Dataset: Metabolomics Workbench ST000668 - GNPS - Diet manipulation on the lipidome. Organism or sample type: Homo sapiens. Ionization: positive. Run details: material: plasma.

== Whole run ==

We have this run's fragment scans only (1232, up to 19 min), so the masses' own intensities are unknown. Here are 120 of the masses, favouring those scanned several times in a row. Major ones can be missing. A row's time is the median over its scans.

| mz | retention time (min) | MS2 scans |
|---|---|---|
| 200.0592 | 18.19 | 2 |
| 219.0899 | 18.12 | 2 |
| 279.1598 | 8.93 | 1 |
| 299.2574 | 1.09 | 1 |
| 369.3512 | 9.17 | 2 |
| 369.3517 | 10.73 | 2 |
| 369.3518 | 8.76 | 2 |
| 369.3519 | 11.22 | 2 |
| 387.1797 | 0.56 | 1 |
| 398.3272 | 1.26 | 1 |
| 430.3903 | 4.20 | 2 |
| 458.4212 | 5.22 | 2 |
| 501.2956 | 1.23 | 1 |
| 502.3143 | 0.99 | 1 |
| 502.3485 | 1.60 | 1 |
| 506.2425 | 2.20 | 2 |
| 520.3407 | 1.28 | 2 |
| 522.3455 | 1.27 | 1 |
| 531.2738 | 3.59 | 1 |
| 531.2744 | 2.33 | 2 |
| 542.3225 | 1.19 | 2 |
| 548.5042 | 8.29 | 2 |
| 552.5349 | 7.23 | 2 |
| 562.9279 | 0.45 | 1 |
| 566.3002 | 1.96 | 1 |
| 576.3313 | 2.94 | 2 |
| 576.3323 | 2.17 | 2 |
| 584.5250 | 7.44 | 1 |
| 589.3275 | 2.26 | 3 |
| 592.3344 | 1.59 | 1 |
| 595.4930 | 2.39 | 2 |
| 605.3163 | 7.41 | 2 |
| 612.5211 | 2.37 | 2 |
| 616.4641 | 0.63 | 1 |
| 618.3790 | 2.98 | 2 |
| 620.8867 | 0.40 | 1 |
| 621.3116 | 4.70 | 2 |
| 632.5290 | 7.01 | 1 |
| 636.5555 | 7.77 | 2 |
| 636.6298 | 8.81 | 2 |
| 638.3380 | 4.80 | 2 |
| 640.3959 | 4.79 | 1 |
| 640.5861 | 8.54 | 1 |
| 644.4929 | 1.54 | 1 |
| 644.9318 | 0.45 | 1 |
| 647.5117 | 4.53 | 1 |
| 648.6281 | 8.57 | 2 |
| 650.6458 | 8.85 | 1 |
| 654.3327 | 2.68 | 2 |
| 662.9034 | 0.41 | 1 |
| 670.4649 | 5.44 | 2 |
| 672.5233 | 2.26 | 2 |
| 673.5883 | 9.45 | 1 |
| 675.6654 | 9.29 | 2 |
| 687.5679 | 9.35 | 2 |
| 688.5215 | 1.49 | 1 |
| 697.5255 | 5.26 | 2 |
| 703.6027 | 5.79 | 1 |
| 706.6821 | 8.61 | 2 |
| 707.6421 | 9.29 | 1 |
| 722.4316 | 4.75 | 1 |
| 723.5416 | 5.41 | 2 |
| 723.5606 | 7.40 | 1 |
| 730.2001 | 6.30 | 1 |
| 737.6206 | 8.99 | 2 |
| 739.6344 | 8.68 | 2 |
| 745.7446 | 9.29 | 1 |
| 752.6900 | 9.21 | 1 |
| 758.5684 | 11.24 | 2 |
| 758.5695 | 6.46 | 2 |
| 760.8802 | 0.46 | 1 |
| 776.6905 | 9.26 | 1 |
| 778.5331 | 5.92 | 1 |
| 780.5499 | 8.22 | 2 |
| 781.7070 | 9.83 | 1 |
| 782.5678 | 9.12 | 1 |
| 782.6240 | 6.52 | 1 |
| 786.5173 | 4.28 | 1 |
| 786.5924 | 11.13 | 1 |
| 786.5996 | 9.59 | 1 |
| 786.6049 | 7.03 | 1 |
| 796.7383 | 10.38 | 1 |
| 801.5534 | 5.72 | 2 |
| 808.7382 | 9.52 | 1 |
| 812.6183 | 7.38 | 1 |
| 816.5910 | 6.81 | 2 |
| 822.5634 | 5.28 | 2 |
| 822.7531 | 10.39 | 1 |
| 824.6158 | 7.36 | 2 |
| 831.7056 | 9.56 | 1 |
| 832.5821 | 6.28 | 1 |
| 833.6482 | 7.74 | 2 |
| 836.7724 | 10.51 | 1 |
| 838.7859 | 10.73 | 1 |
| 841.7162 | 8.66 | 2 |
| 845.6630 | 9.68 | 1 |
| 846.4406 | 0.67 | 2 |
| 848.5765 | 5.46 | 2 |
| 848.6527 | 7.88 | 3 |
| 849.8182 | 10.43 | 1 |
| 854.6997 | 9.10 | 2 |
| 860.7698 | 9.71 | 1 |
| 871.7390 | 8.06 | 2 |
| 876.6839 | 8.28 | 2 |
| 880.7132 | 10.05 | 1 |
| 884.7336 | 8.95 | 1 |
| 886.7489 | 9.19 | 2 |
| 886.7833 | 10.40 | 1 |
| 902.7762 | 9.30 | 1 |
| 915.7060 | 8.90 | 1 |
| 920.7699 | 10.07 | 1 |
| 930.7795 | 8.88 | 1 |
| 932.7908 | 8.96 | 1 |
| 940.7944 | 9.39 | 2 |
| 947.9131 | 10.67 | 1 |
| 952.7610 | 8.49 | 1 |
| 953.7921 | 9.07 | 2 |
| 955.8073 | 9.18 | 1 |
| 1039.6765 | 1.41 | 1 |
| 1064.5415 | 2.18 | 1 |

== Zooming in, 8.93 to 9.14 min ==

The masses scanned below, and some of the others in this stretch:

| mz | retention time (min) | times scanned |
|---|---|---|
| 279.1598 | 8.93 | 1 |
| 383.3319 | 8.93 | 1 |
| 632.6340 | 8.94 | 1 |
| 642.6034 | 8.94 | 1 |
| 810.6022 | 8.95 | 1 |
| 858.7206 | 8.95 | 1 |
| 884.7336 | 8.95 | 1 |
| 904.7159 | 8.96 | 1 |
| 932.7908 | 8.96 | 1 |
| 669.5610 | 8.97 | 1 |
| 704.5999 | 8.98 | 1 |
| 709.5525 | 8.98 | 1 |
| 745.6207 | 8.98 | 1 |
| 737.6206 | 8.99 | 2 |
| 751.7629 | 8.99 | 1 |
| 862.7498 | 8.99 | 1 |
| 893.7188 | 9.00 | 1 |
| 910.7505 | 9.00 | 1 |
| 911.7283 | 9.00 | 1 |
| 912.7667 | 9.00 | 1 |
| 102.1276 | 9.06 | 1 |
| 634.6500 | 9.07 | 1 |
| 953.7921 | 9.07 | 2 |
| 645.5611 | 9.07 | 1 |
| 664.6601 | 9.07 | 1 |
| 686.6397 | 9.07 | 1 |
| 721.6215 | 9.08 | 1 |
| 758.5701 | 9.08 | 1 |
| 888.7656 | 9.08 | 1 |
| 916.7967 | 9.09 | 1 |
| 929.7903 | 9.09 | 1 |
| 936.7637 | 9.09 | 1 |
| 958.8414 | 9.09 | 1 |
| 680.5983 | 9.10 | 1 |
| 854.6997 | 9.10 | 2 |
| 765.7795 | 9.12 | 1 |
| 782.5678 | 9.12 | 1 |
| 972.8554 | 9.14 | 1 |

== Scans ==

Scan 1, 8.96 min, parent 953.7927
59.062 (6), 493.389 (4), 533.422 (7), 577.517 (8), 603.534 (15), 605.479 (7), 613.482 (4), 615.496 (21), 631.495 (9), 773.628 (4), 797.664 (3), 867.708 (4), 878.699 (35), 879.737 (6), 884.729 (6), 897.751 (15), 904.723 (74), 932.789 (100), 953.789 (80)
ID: Ion formula probably C59H105N2O7+. Another ion of the same compound would help confirm this.

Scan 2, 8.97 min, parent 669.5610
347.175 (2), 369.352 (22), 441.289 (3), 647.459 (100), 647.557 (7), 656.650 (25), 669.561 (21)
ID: Ion formula probably C47H73O2+. This scan alone may not settle the call. Much of the strong signal is not assigned to this ion.

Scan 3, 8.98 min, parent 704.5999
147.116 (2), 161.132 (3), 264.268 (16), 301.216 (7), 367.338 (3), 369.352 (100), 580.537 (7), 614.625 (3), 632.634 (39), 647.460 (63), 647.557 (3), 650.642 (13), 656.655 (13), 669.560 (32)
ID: Likely the lipid CE 20:5;O (C47H74O3, [M+NH4]+). This scan alone may not settle the call. (p = 0.77).
Peak formulas, by exact mass:
m/z 264.268 C18H34N+
m/z 301.216 C20H29O2+
m/z 369.352 C27H45+
m/z 669.560 C47H73O2+

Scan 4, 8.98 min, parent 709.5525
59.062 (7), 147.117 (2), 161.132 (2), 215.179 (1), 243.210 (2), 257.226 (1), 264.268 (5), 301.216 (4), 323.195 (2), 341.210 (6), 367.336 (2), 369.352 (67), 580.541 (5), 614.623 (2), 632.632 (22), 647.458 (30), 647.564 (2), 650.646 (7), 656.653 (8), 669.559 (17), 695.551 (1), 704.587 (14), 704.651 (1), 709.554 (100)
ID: Comes out with scan 3, and the two masses fit one molecule, C47H74O3, as [M+NH4]+ there and [M+Na]+ here. That would make the ion C47H74NaO3+.

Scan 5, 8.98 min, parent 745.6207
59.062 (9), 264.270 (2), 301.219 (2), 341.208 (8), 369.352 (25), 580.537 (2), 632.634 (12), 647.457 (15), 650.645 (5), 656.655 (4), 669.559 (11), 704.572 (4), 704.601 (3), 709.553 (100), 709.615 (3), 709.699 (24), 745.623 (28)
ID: Ion formula probably C42H86N2O6P+. This scan alone may not settle the call. Much of the strong signal is not assigned to this ion.

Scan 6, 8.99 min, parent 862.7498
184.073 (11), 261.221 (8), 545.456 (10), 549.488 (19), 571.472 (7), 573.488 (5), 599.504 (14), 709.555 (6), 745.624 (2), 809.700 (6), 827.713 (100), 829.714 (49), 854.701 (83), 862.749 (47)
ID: The ion is C53H100NO7+. This scan alone may not settle the call. (p = 0.91).
Peak formulas, by exact mass:
m/z 261.221 C18H29O+
m/z 545.456 C35H61O4+
m/z 549.488 C35H65O4+
m/z 573.488 C37H65O4+
m/z 809.700 C53H93O5+
m/z 827.713 C53H95O6+
m/z 862.749 C53H100NO7+ (precursor)

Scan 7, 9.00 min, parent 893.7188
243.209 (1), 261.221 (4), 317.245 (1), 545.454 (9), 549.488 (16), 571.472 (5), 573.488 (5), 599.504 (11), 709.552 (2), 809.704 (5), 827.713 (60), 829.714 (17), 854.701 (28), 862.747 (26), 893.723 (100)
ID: Ion formula probably C57H97O7+. Another ion of the same compound would help confirm this. (p = 0.67).
Peak formulas, by exact mass:
m/z 261.221 C18H29O+
m/z 545.454 C35H61O4+
m/z 549.488 C35H65O4+
m/z 571.472 C37H63O4+
m/z 573.488 C37H65O4+
m/z 599.504 C39H67O4+
m/z 809.704 C53H93O5+
m/z 827.713 C53H95O6+
m/z 893.723 C57H97O7+ (precursor)

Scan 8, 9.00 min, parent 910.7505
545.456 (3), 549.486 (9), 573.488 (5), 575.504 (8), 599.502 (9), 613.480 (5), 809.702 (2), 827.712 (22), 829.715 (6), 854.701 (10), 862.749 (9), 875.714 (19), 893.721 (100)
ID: Ion formula probably C57H100NO7+.
Peak formulas, by exact mass:
m/z 549.486 C35H65O4+
m/z 573.488 C37H65O4+
m/z 575.504 C37H67O4+
m/z 599.502 C39H67O4+
m/z 613.480 C39H65O5+
m/z 827.712 C53H95O6+
m/z 875.714 C57H95O6+
m/z 893.721 C57H97O7+

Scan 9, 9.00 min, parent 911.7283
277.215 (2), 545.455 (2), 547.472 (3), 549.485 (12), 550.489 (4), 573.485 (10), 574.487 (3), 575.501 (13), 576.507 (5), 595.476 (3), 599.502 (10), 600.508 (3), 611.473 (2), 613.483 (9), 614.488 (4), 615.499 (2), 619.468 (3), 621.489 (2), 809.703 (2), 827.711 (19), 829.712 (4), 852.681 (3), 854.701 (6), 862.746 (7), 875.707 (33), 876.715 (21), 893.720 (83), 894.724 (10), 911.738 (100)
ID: Ion formula probably C55H100NaO8+.
Peak formulas, by exact mass:
m/z 893.720 C55H98NaO7+
m/z 911.738 C55H100NaO8+ (precursor)

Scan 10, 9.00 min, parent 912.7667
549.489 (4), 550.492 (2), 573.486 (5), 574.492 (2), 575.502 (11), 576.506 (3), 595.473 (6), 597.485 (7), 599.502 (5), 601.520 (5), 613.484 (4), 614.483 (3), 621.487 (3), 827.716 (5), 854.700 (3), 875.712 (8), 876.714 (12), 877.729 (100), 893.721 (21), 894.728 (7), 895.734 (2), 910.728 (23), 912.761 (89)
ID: Ion formula probably C57H102NO7+.
Peak formulas, by exact mass:
m/z 549.489 C35H65O4+
m/z 573.486 C37H65O4+
m/z 575.502 C37H67O4+
m/z 595.473 C39H63O4+
m/z 597.485 C39H65O4+
m/z 599.502 C39H67O4+
m/z 601.520 C39H69O4+
m/z 827.716 C53H95O6+
m/z 877.729 C57H97O6+
m/z 912.761 C57H102NO7+ (precursor)

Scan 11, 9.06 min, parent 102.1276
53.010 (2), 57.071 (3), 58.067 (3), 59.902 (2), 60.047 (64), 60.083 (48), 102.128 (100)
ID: Ion formula probably C6H16N+.

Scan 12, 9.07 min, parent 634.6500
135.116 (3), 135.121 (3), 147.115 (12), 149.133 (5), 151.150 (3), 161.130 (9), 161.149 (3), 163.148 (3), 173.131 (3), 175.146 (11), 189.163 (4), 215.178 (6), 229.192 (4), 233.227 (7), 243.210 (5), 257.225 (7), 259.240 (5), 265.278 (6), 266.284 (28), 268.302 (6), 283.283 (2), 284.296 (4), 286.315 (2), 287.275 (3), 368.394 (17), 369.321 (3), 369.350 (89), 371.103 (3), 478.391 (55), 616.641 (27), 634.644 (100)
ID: Ion formula probably C42H84NO2+. Another ion of the same compound would help confirm this. Much of the strong signal is not assigned to this ion.

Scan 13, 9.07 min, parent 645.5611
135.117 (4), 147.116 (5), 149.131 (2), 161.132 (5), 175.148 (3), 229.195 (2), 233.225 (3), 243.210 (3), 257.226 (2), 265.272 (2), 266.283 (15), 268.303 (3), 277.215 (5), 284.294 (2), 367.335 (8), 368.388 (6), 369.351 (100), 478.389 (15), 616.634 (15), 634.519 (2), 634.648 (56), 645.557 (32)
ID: Tentatively the lipid CE 18:4 (C45H72O2, [M+H]+).

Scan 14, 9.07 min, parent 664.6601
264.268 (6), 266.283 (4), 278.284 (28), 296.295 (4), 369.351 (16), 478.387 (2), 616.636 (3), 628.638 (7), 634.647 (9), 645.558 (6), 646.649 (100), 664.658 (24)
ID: The ion is C43H86NO3+. (p = 1.00). Likely class: Sphingolipids.
Peak formulas, by exact mass:
m/z 264.268 C18H34N+
m/z 278.284 C19H36N+
m/z 628.638 C43H82NO+
m/z 634.647 C42H84NO2+
m/z 646.649 C43H84NO2+
m/z 664.658 C43H86NO3+ (precursor)

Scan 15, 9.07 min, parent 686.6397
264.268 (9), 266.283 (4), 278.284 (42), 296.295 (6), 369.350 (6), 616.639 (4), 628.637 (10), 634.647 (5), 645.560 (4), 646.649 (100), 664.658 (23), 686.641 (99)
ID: Likely the lipid Cer 43:1;O2 (C43H85NO3, [M+Na]+). Another ion of the same compound would help confirm this. (p = 0.78).
Peak formulas, by exact mass:
m/z 264.268 C18H34N+
m/z 278.284 C19H36N+
m/z 296.295 C19H38NO+
m/z 634.647 C42H84NO2+
m/z 686.641 C43H85NNaO3+ (precursor)

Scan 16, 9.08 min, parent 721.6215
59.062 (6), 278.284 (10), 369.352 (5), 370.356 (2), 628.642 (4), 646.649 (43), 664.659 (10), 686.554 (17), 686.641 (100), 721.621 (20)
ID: Ion formula probably C47H81N2O3+. Another ion of the same compound would help confirm this. Much of the strong signal is not assigned to this ion.

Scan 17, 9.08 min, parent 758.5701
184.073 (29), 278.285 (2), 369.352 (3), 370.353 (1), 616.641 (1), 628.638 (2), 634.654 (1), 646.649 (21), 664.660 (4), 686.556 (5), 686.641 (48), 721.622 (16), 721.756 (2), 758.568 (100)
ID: phosphatidylcholine; PC 34:2; C42H80NO8P; [M+H]+. Only the total of carbons and double bonds is known.
Peak formulas, by exact mass:
m/z 184.073 C5H15NO4P+
m/z 278.285 C19H36N+
m/z 369.352 C27H45+
m/z 758.568 C42H81NO8P+ (precursor)

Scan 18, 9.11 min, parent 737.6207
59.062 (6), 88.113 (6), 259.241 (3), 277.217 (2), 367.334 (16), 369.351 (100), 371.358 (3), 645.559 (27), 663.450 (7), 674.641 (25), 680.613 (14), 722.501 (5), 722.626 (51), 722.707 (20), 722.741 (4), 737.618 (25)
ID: Ion formula probably C47H81N2O4+. Another ion of the same compound would help confirm this. (p = 0.71).
Peak formulas, by exact mass:
m/z 88.113 C5H14N+
m/z 369.351 C27H45+
m/z 737.618 C47H81N2O4+ (precursor)

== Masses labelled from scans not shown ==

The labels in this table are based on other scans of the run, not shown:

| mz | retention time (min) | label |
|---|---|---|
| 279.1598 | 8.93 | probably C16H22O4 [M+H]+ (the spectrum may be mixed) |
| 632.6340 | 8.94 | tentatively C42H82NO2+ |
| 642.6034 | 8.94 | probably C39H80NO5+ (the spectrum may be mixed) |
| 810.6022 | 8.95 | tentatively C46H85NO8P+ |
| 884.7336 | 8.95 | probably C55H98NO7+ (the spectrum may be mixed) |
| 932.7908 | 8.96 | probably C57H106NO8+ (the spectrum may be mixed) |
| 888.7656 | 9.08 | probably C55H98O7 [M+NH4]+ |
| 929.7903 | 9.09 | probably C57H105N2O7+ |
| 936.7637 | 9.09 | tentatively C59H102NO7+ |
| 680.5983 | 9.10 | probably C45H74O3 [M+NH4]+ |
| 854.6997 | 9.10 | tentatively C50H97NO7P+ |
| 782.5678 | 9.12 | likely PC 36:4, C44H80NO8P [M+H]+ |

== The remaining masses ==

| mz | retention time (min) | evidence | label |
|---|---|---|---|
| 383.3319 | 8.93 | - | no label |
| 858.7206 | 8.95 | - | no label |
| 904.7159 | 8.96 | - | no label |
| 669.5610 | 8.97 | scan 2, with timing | probably [M+H-H2O]+ of the molecule that gives 704.5999 (likely CE 20:5;O) |
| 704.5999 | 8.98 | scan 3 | likely CE 20:5;O, C47H74O3 [M+NH4]+ |
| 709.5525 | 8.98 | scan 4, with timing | probably [M+Na]+ of the molecule that gives 704.5999 (likely CE 20:5;O) |
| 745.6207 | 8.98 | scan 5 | tentatively C42H86N2O6P+ (the spectrum may be mixed) |
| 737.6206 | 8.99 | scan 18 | tentatively C47H81N2O4+ |
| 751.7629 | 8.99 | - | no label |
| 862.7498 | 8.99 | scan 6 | probably C53H100NO7+ |
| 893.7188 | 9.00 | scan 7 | tentatively C57H97O7+ |
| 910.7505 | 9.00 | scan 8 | tentatively C57H100NO7+ |
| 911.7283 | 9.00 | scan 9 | tentatively C55H100NaO8+ |
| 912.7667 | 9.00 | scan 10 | tentatively C57H102NO7+ |
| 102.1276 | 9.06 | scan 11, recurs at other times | tentatively C6H16N+ (perhaps background, or a peak's tail) |
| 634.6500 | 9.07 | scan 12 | tentatively C42H84NO2+ (the spectrum may be mixed) |
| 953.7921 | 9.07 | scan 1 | tentatively C59H105N2O7+ |
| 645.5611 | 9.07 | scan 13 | tentatively CE 18:4, C45H72O2 [M+H]+ |
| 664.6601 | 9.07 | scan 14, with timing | probably [M+H]+ of the molecule that gives 686.6397 (likely Cer 43:1;O2) |
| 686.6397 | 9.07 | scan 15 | likely Cer 43:1;O2, C43H85NO3 [M+Na]+ |
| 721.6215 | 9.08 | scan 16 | tentatively C47H81N2O3+ (the spectrum may be mixed) |
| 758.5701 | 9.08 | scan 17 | PC 34:2, C42H80NO8P [M+H]+ |
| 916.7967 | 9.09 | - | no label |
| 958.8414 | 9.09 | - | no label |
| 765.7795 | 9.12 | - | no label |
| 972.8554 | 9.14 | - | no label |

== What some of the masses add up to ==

- At 8.98 min, 3 masses probably come from one molecule, likely CE 20:5;O (C47H74O3): 704.5999 [M+NH4]+, 709.5525 [M+Na]+ and 669.5610 [M+H-H2O]+.
- At 9.07 min, 2 masses probably come from one molecule, likely Cer 43:1;O2 (C43H85NO3): 686.6397 [M+Na]+ and 664.6601 [M+H]+.